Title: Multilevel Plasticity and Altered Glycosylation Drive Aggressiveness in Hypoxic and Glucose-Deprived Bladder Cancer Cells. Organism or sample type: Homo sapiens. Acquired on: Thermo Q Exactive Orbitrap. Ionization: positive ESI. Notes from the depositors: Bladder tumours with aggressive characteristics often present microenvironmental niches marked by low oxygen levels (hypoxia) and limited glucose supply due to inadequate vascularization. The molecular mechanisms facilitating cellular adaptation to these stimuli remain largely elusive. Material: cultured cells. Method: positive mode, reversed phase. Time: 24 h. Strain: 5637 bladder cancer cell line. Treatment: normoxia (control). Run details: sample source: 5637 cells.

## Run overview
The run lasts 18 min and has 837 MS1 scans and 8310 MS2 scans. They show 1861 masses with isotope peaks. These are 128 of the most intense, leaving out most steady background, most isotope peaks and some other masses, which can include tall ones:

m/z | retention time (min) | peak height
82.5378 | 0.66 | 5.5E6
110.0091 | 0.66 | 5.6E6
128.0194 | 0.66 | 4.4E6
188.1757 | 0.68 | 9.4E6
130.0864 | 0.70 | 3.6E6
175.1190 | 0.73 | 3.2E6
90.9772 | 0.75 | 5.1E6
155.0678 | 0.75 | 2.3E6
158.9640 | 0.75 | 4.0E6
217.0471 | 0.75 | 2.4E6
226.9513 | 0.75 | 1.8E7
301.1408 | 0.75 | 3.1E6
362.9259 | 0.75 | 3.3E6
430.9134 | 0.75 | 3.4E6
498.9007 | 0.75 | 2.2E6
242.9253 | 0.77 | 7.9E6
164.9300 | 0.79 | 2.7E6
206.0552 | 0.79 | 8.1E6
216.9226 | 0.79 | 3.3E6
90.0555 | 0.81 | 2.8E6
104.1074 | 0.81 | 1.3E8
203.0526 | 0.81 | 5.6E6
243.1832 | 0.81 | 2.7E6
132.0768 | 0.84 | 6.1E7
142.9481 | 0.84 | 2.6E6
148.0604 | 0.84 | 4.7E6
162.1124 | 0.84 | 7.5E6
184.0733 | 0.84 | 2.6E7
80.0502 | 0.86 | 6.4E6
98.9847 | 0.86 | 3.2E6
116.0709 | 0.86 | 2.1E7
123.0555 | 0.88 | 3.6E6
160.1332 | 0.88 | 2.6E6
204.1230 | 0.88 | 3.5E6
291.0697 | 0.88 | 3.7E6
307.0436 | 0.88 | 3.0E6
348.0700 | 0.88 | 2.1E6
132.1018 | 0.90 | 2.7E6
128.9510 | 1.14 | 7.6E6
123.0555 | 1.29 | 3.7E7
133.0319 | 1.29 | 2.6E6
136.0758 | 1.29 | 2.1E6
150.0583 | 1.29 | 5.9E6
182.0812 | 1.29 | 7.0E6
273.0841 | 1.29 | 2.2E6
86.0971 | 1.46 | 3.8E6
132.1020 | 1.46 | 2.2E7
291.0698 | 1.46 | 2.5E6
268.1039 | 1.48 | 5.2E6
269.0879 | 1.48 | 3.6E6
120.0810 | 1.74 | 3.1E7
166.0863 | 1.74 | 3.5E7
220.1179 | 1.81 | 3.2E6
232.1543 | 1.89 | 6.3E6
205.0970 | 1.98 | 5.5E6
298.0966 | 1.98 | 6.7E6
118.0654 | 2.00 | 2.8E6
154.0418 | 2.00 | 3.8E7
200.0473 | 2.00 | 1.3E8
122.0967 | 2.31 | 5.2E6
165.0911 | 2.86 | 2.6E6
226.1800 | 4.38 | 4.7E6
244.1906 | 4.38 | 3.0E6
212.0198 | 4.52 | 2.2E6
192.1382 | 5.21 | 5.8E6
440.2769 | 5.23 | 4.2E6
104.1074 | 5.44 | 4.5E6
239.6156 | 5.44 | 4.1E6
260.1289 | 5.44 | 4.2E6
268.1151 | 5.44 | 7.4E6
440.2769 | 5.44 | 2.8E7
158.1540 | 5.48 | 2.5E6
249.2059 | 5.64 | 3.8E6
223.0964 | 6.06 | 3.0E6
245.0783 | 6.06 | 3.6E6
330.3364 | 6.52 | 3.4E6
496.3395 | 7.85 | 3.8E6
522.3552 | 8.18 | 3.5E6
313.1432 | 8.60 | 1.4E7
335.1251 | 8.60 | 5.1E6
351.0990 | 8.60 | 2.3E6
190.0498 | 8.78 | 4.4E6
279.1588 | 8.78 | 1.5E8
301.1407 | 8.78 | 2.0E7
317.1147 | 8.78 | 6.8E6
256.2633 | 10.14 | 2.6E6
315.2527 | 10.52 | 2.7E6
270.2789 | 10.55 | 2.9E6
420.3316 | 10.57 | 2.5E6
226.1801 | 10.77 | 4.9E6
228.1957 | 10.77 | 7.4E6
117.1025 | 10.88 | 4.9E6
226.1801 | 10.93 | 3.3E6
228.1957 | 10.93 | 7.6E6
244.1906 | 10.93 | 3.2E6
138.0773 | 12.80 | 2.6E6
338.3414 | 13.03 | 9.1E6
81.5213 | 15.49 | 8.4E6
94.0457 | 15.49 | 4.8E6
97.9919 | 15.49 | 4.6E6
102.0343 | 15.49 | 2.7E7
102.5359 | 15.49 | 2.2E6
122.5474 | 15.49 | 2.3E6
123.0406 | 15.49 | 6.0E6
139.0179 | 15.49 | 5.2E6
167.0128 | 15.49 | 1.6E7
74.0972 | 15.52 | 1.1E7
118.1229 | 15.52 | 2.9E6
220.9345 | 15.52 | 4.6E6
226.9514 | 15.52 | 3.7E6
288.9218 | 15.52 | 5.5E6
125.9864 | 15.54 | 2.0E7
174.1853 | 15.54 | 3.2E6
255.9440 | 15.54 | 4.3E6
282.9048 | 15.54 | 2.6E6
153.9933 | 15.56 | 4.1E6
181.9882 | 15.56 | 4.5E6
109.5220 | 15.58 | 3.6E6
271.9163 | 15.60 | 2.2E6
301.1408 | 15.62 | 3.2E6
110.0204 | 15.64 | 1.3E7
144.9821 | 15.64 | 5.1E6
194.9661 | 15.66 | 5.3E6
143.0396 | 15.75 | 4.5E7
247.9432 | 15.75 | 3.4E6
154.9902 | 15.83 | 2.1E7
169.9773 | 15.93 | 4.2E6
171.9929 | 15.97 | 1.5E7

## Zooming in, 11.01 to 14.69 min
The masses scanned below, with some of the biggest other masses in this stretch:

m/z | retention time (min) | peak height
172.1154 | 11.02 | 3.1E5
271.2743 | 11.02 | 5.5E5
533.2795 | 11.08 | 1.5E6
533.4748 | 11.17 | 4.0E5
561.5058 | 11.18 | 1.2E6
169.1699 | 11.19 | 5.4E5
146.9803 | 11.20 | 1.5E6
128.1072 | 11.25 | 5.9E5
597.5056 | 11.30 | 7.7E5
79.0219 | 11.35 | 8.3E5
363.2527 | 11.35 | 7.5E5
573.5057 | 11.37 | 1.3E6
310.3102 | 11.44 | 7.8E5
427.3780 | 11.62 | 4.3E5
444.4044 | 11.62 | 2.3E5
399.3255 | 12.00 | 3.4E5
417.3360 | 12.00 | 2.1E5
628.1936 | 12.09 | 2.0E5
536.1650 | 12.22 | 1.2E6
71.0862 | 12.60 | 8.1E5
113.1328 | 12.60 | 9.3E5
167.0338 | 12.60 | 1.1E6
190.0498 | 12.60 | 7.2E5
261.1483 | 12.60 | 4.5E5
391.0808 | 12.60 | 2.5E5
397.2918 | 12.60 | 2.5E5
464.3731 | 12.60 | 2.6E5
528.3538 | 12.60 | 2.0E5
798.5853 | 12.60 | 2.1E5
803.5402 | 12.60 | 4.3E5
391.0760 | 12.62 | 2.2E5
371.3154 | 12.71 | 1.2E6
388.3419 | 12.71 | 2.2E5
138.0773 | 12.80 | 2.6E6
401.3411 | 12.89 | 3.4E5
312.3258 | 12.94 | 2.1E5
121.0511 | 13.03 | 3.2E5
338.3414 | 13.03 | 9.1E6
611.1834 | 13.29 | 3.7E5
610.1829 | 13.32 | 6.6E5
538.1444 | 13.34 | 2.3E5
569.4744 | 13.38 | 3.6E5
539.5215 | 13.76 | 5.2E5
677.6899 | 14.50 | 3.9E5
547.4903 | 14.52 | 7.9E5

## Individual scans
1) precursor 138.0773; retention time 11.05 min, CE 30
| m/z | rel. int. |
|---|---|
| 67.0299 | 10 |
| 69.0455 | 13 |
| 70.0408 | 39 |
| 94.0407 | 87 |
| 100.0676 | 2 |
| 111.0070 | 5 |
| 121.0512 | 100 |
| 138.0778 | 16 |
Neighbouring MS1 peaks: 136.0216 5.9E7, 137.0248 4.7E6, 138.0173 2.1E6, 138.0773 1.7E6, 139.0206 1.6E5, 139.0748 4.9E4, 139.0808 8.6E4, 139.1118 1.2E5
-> Likely formula C5H7N5 ([M+H]+, ion C5H8N5+). The spectrum may be mixed.
Peak formulas, by exact mass: m/z 67.0299 C3H3N2+; m/z 69.0455 C3H5N2+; m/z 94.0407 C4H4N3+; m/z 121.0512 C5H5N4+; m/z 138.0778 C5H8N5+ precursor

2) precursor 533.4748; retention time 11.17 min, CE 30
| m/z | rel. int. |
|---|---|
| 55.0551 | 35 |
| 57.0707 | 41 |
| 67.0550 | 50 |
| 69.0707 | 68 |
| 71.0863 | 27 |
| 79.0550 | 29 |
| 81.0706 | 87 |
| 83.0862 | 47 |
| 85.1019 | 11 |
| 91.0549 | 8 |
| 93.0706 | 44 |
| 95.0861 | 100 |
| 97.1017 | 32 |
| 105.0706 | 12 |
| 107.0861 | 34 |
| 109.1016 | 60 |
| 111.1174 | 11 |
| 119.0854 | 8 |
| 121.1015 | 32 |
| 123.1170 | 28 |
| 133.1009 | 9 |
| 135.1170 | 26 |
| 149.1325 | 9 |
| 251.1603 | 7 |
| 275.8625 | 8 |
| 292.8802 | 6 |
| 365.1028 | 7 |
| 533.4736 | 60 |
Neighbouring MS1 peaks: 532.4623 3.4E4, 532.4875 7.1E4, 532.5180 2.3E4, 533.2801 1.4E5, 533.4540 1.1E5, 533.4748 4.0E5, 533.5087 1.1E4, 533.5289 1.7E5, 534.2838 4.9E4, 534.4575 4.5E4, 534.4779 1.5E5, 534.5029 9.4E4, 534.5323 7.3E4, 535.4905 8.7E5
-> By mass alone: 149.1325 C11H17+, 135.1170 C10H15+, 123.1170 C9H15+, 121.1015 C9H13+, 119.0854 C9H11+, 111.1174 C8H15+, 109.1016 C8H13+, 107.0861 C8H11+, 105.0706 C8H9+, 97.1017 C7H13+, 95.0861 C7H11+, 93.0706 C7H9+, 91.0549 C7H7+, 85.1019 C6H13+, 83.0862 C6H11+, 81.0706 C6H9+, 79.0550 C6H7+, 71.0863 C5H11+, 69.0707 C5H9+, 67.0550 C5H7+, 57.0707 C4H9+, 55.0551 C4H7+. Formula candidates: C35H65OS+ 0.42. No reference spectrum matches. The spectrum may be mixed.

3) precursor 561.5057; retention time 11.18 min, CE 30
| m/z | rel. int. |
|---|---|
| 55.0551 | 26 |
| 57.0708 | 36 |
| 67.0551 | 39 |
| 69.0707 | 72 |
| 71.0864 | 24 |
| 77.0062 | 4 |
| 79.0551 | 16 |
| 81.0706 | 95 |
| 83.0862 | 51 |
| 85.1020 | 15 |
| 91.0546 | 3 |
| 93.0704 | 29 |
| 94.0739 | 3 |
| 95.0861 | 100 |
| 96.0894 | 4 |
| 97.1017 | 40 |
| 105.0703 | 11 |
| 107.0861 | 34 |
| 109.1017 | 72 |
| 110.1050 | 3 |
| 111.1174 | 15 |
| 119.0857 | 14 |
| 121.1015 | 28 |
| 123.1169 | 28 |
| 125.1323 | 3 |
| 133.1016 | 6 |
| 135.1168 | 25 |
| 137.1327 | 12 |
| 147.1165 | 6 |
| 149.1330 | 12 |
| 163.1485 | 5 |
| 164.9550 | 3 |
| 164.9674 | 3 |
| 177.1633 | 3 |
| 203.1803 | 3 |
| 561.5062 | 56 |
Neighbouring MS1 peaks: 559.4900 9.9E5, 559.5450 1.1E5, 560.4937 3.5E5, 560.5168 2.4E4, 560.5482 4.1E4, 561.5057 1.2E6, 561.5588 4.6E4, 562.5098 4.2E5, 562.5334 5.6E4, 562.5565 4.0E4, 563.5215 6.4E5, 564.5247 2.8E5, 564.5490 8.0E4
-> By mass alone: 163.1485 C12H19+, 149.1330 C11H17+, 137.1327 C10H17+, 135.1168 C10H15+, 133.1016 C10H13+, 123.1169 C9H15+, 121.1015 C9H13+, 119.0857 C9H11+, 111.1174 C8H15+, 109.1017 C8H13+, 107.0861 C8H11+, 105.0703 C8H9+, 97.1017 C7H13+, 95.0861 C7H11+, 93.0704 C7H9+, 85.1020 C6H13+, 83.0862 C6H11+, 81.0706 C6H9+, 79.0551 C6H7+, 71.0864 C5H11+, 69.0707 C5H9+, 67.0551 C5H7+, 57.0708 C4H9+. Formula candidates: C37H69OS+ 0.34. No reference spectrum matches.

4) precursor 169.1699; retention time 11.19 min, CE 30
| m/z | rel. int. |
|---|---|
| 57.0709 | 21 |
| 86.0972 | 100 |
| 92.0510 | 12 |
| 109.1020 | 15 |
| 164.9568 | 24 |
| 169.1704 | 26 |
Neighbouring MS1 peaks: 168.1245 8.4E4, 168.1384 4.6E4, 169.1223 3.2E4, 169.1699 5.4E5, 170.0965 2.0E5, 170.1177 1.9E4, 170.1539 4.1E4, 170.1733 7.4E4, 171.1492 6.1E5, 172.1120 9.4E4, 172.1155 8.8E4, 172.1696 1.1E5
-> Likely formula C10H20N2 ([M+H]+, ion C10H21N2+).
Peak formulas, by exact mass: m/z 57.0709 C4H9+; m/z 86.0972 C5H12N+; m/z 109.1020 C8H13+; m/z 169.1704 C10H21N2+ precursor

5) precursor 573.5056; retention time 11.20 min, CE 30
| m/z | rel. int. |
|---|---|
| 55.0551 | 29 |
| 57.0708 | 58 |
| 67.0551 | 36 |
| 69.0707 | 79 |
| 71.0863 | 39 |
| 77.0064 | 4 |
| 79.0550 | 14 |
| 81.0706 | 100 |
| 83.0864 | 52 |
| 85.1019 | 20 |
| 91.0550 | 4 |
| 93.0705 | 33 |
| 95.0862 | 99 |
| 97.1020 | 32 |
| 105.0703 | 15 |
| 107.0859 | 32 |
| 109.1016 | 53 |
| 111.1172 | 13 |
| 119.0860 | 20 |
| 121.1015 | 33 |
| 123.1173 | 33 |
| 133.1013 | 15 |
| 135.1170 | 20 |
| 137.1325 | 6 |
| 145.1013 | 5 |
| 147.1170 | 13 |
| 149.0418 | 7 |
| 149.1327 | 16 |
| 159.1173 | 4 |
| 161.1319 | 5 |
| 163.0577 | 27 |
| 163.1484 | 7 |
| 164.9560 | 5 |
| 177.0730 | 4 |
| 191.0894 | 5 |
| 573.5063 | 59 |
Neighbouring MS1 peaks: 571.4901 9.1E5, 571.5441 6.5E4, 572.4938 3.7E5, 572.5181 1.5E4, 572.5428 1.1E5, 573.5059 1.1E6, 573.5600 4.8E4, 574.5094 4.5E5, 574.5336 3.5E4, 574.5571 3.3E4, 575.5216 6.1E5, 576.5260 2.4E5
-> By mass alone: 163.1484 C12H19+, 149.1327 C11H17+, 147.1170 C11H15+, 145.1013 C11H13+, 137.1325 C10H17+, 135.1170 C10H15+, 133.1013 C10H13+, 123.1173 C9H15+, 121.1015 C9H13+, 119.0860 C9H11+, 111.1172 C8H15+, 109.1016 C8H13+, 107.0859 C8H11+, 105.0703 C8H9+, 97.1020 C7H13+, 95.0862 C7H11+, 93.0705 C7H9+, 85.1019 C6H13+, 83.0864 C6H11+, 81.0706 C6H9+, 79.0550 C6H7+, 71.0863 C5H11+, 69.0707 C5H9+, 67.0551 C5H7+. Formula: undetermined. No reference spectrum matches.

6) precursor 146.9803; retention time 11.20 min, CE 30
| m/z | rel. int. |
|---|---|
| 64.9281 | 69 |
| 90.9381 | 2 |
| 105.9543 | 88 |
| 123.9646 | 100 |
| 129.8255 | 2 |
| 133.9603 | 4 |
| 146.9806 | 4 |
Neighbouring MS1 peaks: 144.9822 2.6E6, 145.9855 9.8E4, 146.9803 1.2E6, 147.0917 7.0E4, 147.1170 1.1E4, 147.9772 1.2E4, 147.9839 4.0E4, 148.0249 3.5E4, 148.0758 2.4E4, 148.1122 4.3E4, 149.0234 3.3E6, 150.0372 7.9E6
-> Reads as inorganic or metal-containing ion.

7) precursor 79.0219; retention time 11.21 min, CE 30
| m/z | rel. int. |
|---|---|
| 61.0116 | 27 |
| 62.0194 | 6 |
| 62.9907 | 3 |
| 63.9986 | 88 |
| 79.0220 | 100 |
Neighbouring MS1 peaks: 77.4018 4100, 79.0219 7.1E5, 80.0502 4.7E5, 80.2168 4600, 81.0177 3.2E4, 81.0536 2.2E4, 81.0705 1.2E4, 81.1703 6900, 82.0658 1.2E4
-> Ion formula probably C2H7OS+.
Peak formulas, by exact mass: m/z 61.0116 C2H5S+; m/z 79.0220 C2H7OS+ precursor
Structure candidates for C2H6OS [M+H]+, most likely first: Dimethyl sulfoxide, C[S+](C)[O-], p=0.41; 2-Mercaptoethanol, OCCS, p=0.04; none of these, p=0.55

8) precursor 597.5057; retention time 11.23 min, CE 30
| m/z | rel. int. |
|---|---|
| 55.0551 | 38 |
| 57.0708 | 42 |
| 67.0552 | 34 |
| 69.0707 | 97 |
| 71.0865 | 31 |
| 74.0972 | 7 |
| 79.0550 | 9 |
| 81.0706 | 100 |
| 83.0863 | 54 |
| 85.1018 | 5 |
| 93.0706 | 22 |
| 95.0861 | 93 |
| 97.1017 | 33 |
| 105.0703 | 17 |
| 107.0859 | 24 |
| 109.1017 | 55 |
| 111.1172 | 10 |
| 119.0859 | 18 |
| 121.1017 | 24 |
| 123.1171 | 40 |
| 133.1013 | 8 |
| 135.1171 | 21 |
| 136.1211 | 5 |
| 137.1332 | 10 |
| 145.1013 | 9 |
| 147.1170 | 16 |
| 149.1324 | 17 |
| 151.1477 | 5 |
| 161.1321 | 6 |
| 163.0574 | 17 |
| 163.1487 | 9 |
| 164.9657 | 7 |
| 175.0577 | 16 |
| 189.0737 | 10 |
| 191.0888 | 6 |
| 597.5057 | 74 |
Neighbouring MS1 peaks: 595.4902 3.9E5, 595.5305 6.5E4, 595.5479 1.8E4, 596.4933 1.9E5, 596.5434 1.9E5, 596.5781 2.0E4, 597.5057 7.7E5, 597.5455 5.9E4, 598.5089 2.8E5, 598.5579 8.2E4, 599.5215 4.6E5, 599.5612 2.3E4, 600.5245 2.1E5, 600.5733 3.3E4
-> By mass alone: 163.1487 C12H19+, 147.1170 C11H15+, 145.1013 C11H13+, 137.1332 C10H17+, 135.1171 C10H15+, 133.1013 C10H13+, 123.1171 C9H15+, 121.1017 C9H13+, 119.0859 C9H11+, 111.1172 C8H15+, 109.1017 C8H13+, 107.0859 C8H11+, 105.0703 C8H9+, 97.1017 C7H13+, 95.0861 C7H11+, 93.0706 C7H9+, 83.0863 C6H11+, 81.0706 C6H9+, 79.0550 C6H7+, 74.0972 C4H12N+, 71.0865 C5H11+, 69.0707 C5H9+. Formula: undetermined. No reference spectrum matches.

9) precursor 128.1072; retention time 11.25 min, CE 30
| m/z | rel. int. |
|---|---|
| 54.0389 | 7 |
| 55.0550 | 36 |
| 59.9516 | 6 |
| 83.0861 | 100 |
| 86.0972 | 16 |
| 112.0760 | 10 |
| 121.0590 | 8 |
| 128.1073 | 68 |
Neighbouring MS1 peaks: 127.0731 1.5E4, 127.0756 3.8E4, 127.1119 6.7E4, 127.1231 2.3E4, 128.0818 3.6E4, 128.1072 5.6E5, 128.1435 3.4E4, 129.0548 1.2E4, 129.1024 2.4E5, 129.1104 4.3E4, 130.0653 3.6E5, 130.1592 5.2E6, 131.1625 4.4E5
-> [M+H]+ of C7H13NO; best candidate, uncertain: N-Cyclohexylformamide, O=CNC1CCCCC1.
Peak formulas, by exact mass: m/z 55.0550 C4H7+; m/z 83.0861 C6H11+; m/z 86.0972 C5H12N+; m/z 112.0760 C6H10NO+; m/z 128.1073 C7H14NO+ precursor
Structure candidates for C7H13NO [M+H]+, most likely first: N-Cyclohexylformamide, O=CNC1CCCCC1, p=0.54; Cyclohexanecarboxamide, NC(=O)C1CCCCC1, p=0.04; none of these, p=0.42

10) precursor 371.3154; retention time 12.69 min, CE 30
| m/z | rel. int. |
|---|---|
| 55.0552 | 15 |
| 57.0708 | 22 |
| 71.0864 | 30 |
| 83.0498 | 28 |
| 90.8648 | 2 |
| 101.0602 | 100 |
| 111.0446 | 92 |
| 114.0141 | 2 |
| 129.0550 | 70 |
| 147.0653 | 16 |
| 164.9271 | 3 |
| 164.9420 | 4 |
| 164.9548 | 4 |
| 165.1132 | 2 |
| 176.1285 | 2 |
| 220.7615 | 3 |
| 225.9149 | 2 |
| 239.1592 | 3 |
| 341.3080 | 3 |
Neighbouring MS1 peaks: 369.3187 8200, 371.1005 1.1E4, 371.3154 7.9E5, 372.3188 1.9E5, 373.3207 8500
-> Level 2: Di(2-ethylhexyl) adipate | C22H42O4 | [M+H]+ | CCCCC(CC)COC(=O)CCCCC(=O)OCC(CC)CCCC. Belongs to Lipids and lipid-like molecules / Fatty Acyls.
Peak formulas, by exact mass: m/z 55.0552 C4H7+; m/z 57.0708 C4H9+ from *CCCC; m/z 71.0864 C5H11+; m/z 83.0498 C5H7O+; m/z 101.0602 C5H9O2+; m/z 111.0446 C6H7O2+; m/z 129.0550 C6H9O3+; m/z 147.0653 C6H11O4+

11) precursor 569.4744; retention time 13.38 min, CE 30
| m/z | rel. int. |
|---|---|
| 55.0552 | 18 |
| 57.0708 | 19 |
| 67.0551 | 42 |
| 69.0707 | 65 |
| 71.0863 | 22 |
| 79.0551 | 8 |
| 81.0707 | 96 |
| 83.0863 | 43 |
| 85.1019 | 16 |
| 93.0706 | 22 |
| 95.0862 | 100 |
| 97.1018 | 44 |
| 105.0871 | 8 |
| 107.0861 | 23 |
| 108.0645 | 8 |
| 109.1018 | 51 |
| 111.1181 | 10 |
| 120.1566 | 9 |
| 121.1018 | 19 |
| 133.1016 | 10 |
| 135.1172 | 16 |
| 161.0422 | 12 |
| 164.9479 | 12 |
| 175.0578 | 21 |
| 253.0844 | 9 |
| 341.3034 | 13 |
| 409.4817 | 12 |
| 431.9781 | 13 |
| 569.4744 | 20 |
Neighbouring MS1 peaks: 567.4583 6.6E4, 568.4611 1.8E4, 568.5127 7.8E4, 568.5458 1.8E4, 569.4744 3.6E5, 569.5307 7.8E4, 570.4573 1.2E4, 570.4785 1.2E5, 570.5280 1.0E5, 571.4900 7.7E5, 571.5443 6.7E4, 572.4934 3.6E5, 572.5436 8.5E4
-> By mass alone: 135.1172 C10H15+, 133.1016 C10H13+, 121.1018 C9H13+, 109.1018 C8H13+, 107.0861 C8H11+, 97.1018 C7H13+, 95.0862 C7H11+, 93.0706 C7H9+, 85.1019 C6H13+, 83.0863 C6H11+, 81.0707 C6H9+, 79.0551 C6H7+, 71.0863 C5H11+, 69.0707 C5H9+, 67.0551 C5H7+, 57.0708 C4H9+. Formula: undetermined. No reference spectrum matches.

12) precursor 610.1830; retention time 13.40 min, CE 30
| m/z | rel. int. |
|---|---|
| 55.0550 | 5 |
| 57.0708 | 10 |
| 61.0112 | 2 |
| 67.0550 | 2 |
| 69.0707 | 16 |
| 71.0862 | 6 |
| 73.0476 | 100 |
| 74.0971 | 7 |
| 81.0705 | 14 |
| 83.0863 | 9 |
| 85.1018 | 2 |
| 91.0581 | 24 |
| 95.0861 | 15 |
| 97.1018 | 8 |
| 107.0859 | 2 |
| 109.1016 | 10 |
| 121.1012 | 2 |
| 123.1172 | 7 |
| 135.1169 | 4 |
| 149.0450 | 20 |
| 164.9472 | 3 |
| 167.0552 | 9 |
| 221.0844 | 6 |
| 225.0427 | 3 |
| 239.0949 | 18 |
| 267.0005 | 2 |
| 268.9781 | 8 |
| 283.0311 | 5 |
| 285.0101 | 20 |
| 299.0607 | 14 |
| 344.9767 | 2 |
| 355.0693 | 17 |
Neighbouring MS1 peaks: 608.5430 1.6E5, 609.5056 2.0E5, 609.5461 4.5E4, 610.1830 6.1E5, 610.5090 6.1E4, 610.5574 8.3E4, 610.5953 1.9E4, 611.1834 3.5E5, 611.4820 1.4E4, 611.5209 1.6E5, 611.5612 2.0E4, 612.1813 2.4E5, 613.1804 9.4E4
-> Reads as siloxane background ion.

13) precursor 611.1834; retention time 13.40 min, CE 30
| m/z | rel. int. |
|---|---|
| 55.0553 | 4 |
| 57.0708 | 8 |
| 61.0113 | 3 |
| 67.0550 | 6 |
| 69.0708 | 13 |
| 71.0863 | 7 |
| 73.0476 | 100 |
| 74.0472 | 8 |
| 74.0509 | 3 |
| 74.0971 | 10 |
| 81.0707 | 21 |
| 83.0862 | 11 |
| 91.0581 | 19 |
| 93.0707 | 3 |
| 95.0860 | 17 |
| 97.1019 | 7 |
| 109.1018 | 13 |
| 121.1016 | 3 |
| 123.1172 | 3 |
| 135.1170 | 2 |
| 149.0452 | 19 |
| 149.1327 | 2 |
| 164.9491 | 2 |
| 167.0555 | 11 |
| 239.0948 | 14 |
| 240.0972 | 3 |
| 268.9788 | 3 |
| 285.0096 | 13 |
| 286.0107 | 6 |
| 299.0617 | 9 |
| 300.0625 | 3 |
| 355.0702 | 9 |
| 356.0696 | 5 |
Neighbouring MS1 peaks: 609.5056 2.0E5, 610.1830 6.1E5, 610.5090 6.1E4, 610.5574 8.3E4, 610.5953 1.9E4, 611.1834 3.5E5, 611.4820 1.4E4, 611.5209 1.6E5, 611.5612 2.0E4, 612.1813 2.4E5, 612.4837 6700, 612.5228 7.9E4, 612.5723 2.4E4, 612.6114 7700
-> Reads as siloxane background ion. The spectrum may be mixed.

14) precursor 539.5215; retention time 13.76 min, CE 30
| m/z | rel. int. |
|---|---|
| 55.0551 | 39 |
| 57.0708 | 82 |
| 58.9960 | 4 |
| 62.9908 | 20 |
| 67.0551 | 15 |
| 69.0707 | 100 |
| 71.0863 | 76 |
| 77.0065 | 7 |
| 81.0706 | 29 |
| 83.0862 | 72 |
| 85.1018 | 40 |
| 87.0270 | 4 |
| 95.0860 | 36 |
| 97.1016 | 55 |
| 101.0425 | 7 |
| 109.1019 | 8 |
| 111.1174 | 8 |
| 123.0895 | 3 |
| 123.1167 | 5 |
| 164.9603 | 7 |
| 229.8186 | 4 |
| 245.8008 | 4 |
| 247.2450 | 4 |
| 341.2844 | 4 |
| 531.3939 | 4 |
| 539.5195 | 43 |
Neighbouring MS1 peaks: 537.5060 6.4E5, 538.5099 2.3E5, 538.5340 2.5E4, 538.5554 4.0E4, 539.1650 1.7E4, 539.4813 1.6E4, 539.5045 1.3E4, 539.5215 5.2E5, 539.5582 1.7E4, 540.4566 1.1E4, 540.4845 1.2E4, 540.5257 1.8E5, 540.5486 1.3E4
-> By mass alone: 111.1174 C8H15+, 109.1019 C8H13+, 97.1016 C7H13+, 95.0860 C7H11+, 85.1018 C6H13+, 83.0862 C6H11+, 81.0706 C6H9+, 71.0863 C5H11+, 69.0707 C5H9+, 67.0551 C5H7+. Formula: undetermined. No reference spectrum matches.

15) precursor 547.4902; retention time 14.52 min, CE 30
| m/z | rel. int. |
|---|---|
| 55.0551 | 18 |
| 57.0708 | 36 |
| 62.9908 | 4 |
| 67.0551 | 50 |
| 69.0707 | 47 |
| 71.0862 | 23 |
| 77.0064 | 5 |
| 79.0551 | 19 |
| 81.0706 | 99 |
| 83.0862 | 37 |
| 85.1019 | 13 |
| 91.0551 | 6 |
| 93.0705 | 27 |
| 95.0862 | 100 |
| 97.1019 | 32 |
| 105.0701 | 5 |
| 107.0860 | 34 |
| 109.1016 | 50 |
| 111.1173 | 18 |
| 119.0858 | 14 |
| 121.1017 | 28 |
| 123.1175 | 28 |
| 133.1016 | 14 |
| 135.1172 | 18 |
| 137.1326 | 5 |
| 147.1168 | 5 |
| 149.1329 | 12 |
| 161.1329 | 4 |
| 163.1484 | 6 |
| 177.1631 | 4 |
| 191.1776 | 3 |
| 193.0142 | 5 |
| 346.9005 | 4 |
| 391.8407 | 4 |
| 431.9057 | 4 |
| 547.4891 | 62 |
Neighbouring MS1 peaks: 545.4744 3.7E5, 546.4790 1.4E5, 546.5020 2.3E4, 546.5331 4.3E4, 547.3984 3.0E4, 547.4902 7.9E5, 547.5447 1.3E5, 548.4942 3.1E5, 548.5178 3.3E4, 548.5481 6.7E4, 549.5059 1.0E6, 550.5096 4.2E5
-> By mass alone: 163.1484 C12H19+, 149.1329 C11H17+, 147.1168 C11H15+, 137.1326 C10H17+, 135.1172 C10H15+, 133.1016 C10H13+, 123.1175 C9H15+, 121.1017 C9H13+, 119.0858 C9H11+, 111.1173 C8H15+, 109.1016 C8H13+, 107.0860 C8H11+, 97.1019 C7H13+, 95.0862 C7H11+, 93.0705 C7H9+, 91.0551 C7H7+, 85.1019 C6H13+, 83.0862 C6H11+, 81.0706 C6H9+, 79.0551 C6H7+, 71.0862 C5H11+, 69.0707 C5H9+, 67.0551 C5H7+, 57.0708 C4H9+, 55.0551 C4H7+. Formula candidates: C36H67OS+ 0.42. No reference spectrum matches.

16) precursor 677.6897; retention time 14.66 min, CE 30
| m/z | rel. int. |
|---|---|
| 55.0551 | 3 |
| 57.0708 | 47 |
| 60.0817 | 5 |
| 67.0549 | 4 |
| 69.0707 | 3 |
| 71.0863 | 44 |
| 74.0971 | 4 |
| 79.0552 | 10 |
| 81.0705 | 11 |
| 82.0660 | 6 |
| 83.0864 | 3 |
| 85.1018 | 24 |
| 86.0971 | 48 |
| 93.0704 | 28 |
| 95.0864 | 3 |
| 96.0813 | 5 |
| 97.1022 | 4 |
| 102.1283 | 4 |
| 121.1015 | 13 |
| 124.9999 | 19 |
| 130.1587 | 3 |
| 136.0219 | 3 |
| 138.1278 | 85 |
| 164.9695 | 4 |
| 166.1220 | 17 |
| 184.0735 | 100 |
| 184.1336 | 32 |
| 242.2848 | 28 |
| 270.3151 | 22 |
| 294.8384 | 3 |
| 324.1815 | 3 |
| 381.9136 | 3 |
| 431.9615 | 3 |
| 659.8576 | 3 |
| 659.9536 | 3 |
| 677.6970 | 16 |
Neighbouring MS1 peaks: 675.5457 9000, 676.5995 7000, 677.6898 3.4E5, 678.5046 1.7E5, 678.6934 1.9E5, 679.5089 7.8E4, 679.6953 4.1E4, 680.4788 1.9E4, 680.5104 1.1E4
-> By mass alone: 138.1278 C9H16N+, 121.1015 C9H13+, 96.0813 C6H10N+, 93.0704 C7H9+, 86.0971 C5H12N+, 85.1018 C6H13+, 82.0660 C5H8N+, 81.0705 C6H9+, 79.0552 C6H7+, 71.0863 C5H11+, 57.0708 C4H9+. Formula: undetermined. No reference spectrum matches.

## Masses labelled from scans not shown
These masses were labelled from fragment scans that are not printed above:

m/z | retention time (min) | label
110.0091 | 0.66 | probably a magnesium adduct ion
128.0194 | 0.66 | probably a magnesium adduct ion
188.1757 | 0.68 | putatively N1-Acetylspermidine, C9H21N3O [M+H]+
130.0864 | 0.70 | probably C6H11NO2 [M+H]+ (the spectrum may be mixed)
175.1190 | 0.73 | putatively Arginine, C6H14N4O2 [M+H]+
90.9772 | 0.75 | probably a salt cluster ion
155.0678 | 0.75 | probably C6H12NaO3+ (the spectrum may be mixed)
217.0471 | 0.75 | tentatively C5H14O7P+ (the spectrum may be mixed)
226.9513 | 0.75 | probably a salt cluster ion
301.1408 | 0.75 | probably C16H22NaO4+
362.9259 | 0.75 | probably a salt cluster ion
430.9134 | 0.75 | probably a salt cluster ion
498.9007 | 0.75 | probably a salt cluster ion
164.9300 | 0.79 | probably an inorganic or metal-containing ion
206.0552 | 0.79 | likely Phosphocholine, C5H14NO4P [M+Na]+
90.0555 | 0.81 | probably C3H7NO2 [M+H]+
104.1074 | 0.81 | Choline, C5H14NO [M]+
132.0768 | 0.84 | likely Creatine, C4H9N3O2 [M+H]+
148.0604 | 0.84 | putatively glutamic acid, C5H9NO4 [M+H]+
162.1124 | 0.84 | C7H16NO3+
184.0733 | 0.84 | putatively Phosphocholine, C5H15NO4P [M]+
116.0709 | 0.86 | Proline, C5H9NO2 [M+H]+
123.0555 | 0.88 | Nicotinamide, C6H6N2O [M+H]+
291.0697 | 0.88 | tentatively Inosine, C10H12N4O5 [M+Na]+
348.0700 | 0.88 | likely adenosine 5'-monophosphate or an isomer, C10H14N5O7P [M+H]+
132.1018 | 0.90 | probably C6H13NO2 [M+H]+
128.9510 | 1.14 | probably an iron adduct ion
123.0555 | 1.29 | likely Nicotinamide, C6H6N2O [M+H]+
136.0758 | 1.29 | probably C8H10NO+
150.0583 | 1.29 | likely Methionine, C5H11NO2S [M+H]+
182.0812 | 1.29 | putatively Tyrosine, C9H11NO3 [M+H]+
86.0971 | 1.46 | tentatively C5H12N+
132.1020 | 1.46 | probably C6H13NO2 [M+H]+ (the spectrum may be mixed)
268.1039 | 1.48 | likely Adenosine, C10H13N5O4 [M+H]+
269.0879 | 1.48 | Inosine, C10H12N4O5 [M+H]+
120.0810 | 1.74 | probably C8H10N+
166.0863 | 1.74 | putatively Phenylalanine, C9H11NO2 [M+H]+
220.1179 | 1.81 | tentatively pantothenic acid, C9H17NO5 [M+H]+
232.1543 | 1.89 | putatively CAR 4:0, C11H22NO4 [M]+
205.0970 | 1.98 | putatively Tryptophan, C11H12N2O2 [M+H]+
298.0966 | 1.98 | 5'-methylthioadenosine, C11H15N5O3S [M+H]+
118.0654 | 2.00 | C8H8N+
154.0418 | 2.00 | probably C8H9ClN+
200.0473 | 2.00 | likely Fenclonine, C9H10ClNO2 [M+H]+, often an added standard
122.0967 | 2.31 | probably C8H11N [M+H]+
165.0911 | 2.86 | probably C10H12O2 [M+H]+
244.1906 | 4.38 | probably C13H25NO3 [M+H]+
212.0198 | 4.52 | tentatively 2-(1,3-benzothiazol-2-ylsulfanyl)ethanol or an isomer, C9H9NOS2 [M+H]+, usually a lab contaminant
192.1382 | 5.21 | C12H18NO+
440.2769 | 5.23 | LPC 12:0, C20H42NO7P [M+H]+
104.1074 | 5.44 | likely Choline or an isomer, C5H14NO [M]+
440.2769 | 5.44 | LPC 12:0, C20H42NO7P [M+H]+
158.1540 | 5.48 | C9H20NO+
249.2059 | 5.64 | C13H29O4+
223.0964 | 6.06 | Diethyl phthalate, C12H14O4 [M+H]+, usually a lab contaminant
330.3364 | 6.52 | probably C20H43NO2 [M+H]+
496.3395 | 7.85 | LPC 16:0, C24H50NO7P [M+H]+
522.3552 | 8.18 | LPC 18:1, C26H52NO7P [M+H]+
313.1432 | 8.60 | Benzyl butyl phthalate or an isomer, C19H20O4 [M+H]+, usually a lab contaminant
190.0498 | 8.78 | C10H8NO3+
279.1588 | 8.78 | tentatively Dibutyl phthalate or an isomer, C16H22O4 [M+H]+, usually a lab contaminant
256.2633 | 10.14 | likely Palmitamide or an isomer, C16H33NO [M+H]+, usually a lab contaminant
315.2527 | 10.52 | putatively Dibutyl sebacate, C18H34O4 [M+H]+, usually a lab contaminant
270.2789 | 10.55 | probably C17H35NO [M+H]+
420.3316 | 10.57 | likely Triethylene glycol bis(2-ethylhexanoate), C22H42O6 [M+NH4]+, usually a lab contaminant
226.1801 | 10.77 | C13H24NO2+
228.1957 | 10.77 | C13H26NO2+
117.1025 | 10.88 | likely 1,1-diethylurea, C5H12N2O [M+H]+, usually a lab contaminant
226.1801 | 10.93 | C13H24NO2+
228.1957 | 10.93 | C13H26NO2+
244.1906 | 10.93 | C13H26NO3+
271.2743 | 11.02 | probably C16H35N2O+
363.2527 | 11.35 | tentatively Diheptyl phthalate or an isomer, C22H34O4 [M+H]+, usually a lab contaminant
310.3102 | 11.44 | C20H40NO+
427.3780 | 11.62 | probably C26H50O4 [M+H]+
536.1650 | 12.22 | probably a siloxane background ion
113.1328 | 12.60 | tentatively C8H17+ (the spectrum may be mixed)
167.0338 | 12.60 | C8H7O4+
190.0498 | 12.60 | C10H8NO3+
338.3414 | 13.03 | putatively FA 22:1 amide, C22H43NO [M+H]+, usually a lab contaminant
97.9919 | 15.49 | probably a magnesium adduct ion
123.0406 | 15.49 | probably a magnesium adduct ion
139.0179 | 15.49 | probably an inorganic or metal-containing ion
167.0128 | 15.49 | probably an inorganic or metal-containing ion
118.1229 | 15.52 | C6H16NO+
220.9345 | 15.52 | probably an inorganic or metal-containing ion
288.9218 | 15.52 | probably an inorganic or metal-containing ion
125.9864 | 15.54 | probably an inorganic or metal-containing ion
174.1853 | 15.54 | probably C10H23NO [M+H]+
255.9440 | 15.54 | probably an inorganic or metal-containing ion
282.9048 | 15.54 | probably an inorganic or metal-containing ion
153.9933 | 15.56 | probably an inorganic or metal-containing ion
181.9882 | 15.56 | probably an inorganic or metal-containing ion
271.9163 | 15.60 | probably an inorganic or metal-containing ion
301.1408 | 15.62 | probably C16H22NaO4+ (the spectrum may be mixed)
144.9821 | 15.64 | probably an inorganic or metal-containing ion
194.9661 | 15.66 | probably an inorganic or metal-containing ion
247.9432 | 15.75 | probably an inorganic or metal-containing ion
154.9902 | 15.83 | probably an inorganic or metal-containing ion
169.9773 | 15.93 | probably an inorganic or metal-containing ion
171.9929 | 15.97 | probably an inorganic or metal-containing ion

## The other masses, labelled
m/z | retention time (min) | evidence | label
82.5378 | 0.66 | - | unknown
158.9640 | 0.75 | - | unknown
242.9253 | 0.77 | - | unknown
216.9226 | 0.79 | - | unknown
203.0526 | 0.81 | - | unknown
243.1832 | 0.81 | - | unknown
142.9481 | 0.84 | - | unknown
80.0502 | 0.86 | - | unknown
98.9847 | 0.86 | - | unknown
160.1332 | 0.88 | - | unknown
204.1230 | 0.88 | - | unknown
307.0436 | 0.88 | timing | probably [M+K]+ of the molecule that gives 291.0697 (tentatively Inosine)
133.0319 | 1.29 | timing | probably [M+H-NH3]+ of the molecule that gives 150.0583 (likely Methionine)
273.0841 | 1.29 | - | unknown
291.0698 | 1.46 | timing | probably [M+Na]+ of the molecule that gives 269.0879 (Inosine)
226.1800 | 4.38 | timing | probably [M+H-H2O]+ of the molecule that gives 244.1906 (C13H25NO3)
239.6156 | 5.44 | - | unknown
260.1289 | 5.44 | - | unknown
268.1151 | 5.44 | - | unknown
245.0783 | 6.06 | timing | probably [M+Na]+ of the molecule that gives 223.0964 (Diethyl phthalate), usually a lab contaminant
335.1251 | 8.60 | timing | probably [M+Na]+ of the molecule that gives 313.1432 (Benzyl butyl phthalate or an isomer), usually a lab contaminant
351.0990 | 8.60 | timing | probably [M+K]+ of the molecule that gives 313.1432 (Benzyl butyl phthalate or an isomer), usually a lab contaminant
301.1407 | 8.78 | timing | probably [M+Na]+ of the molecule that gives 279.1588 (tentatively Dibutyl phthalate or an isomer), usually a lab contaminant
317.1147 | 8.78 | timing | probably [M+K]+ of the molecule that gives 279.1588 (tentatively Dibutyl phthalate or an isomer), usually a lab contaminant
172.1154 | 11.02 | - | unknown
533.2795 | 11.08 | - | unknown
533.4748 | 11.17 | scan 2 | unknown
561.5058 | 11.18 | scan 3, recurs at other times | unknown (perhaps background, or a peak's tail)
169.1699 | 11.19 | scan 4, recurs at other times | probably C10H20N2 [M+H]+ (perhaps background, or a peak's tail)
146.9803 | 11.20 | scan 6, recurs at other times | probably an inorganic or metal-containing ion (perhaps background, or a peak's tail)
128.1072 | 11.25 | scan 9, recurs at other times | tentatively N-Cyclohexylformamide, C7H13NO [M+H]+ (perhaps background, or a peak's tail)
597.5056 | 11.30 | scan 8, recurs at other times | unknown (perhaps background, or a peak's tail)
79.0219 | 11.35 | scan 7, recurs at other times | tentatively C2H7OS+ (perhaps background, or a peak's tail)
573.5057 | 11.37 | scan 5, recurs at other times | unknown (perhaps background, or a peak's tail)
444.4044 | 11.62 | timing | probably [M+NH4]+ of the molecule that gives 427.3780 (C26H50O4)
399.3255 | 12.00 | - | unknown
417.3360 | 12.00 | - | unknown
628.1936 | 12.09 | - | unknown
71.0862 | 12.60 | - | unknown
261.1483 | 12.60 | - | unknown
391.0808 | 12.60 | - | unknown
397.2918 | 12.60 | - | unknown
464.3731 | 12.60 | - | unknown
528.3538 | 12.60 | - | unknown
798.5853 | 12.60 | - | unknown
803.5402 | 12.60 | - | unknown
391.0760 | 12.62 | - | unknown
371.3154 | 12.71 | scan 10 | putatively Di(2-ethylhexyl) adipate, C22H42O4 [M+H]+, usually a lab contaminant
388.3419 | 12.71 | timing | probably [M+NH4]+ of the molecule that gives 371.3154 (putatively Di(2-ethylhexyl) adipate), usually a lab contaminant
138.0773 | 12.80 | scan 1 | probably C5H7N5 [M+H]+ (the spectrum may be mixed)
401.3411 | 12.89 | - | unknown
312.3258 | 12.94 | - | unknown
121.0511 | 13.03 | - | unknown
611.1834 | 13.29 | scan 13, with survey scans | probably an isotope peak of 610.1829
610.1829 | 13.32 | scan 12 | probably a siloxane background ion
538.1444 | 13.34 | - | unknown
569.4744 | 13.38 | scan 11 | unknown
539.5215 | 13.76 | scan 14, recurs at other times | unknown (perhaps background, or a peak's tail)
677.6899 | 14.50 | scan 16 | unknown
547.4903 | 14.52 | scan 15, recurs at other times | unknown (perhaps background, or a peak's tail)
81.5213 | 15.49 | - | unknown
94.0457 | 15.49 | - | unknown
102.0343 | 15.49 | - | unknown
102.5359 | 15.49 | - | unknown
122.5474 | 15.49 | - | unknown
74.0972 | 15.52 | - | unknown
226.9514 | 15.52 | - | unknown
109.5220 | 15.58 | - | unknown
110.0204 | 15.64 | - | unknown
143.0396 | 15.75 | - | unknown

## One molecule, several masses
- At 0.88 min, 2 masses probably come from one molecule, tentatively Inosine (C10H12N4O5): 291.0697 [M+Na]+ and 307.0436 [M+K]+.
- At 1.29 min, 2 masses probably come from one molecule, likely Methionine (C5H11NO2S): 150.0583 [M+H]+ and 133.0319 [M+H-NH3]+.
- At 1.48 min, 2 masses probably come from one molecule, Inosine (C10H12N4O5): 269.0879 [M+H]+ and 291.0698 [M+Na]+.
- At 4.38 min, 2 masses probably come from one molecule, C13H25NO3: 244.1906 [M+H]+ and 226.1800 [M+H-H2O]+.
- At 6.06 min, 2 masses probably come from one molecule, Diethyl phthalate (C12H14O4), usually a lab contaminant: 223.0964 [M+H]+ and 245.0783 [M+Na]+.
- At 8.60 min, 3 masses probably come from one molecule, Benzyl butyl phthalate or an isomer (C19H20O4), usually a lab contaminant: 313.1432 [M+H]+, 335.1251 [M+Na]+ and 351.0990 [M+K]+.
- At 8.78 min, 3 masses probably come from one molecule, tentatively Dibutyl phthalate or an isomer (C16H22O4), usually a lab contaminant: 279.1588 [M+H]+, 301.1407 [M+Na]+ and 317.1147 [M+K]+.
- At 11.62 min, 2 masses probably come from one molecule, C26H50O4: 427.3780 [M+H]+ and 444.4044 [M+NH4]+.
- At 12.71 min, 2 masses probably come from one molecule, putatively Di(2-ethylhexyl) adipate (C22H42O4), usually a lab contaminant: 371.3154 [M+H]+ and 388.3419 [M+NH4]+.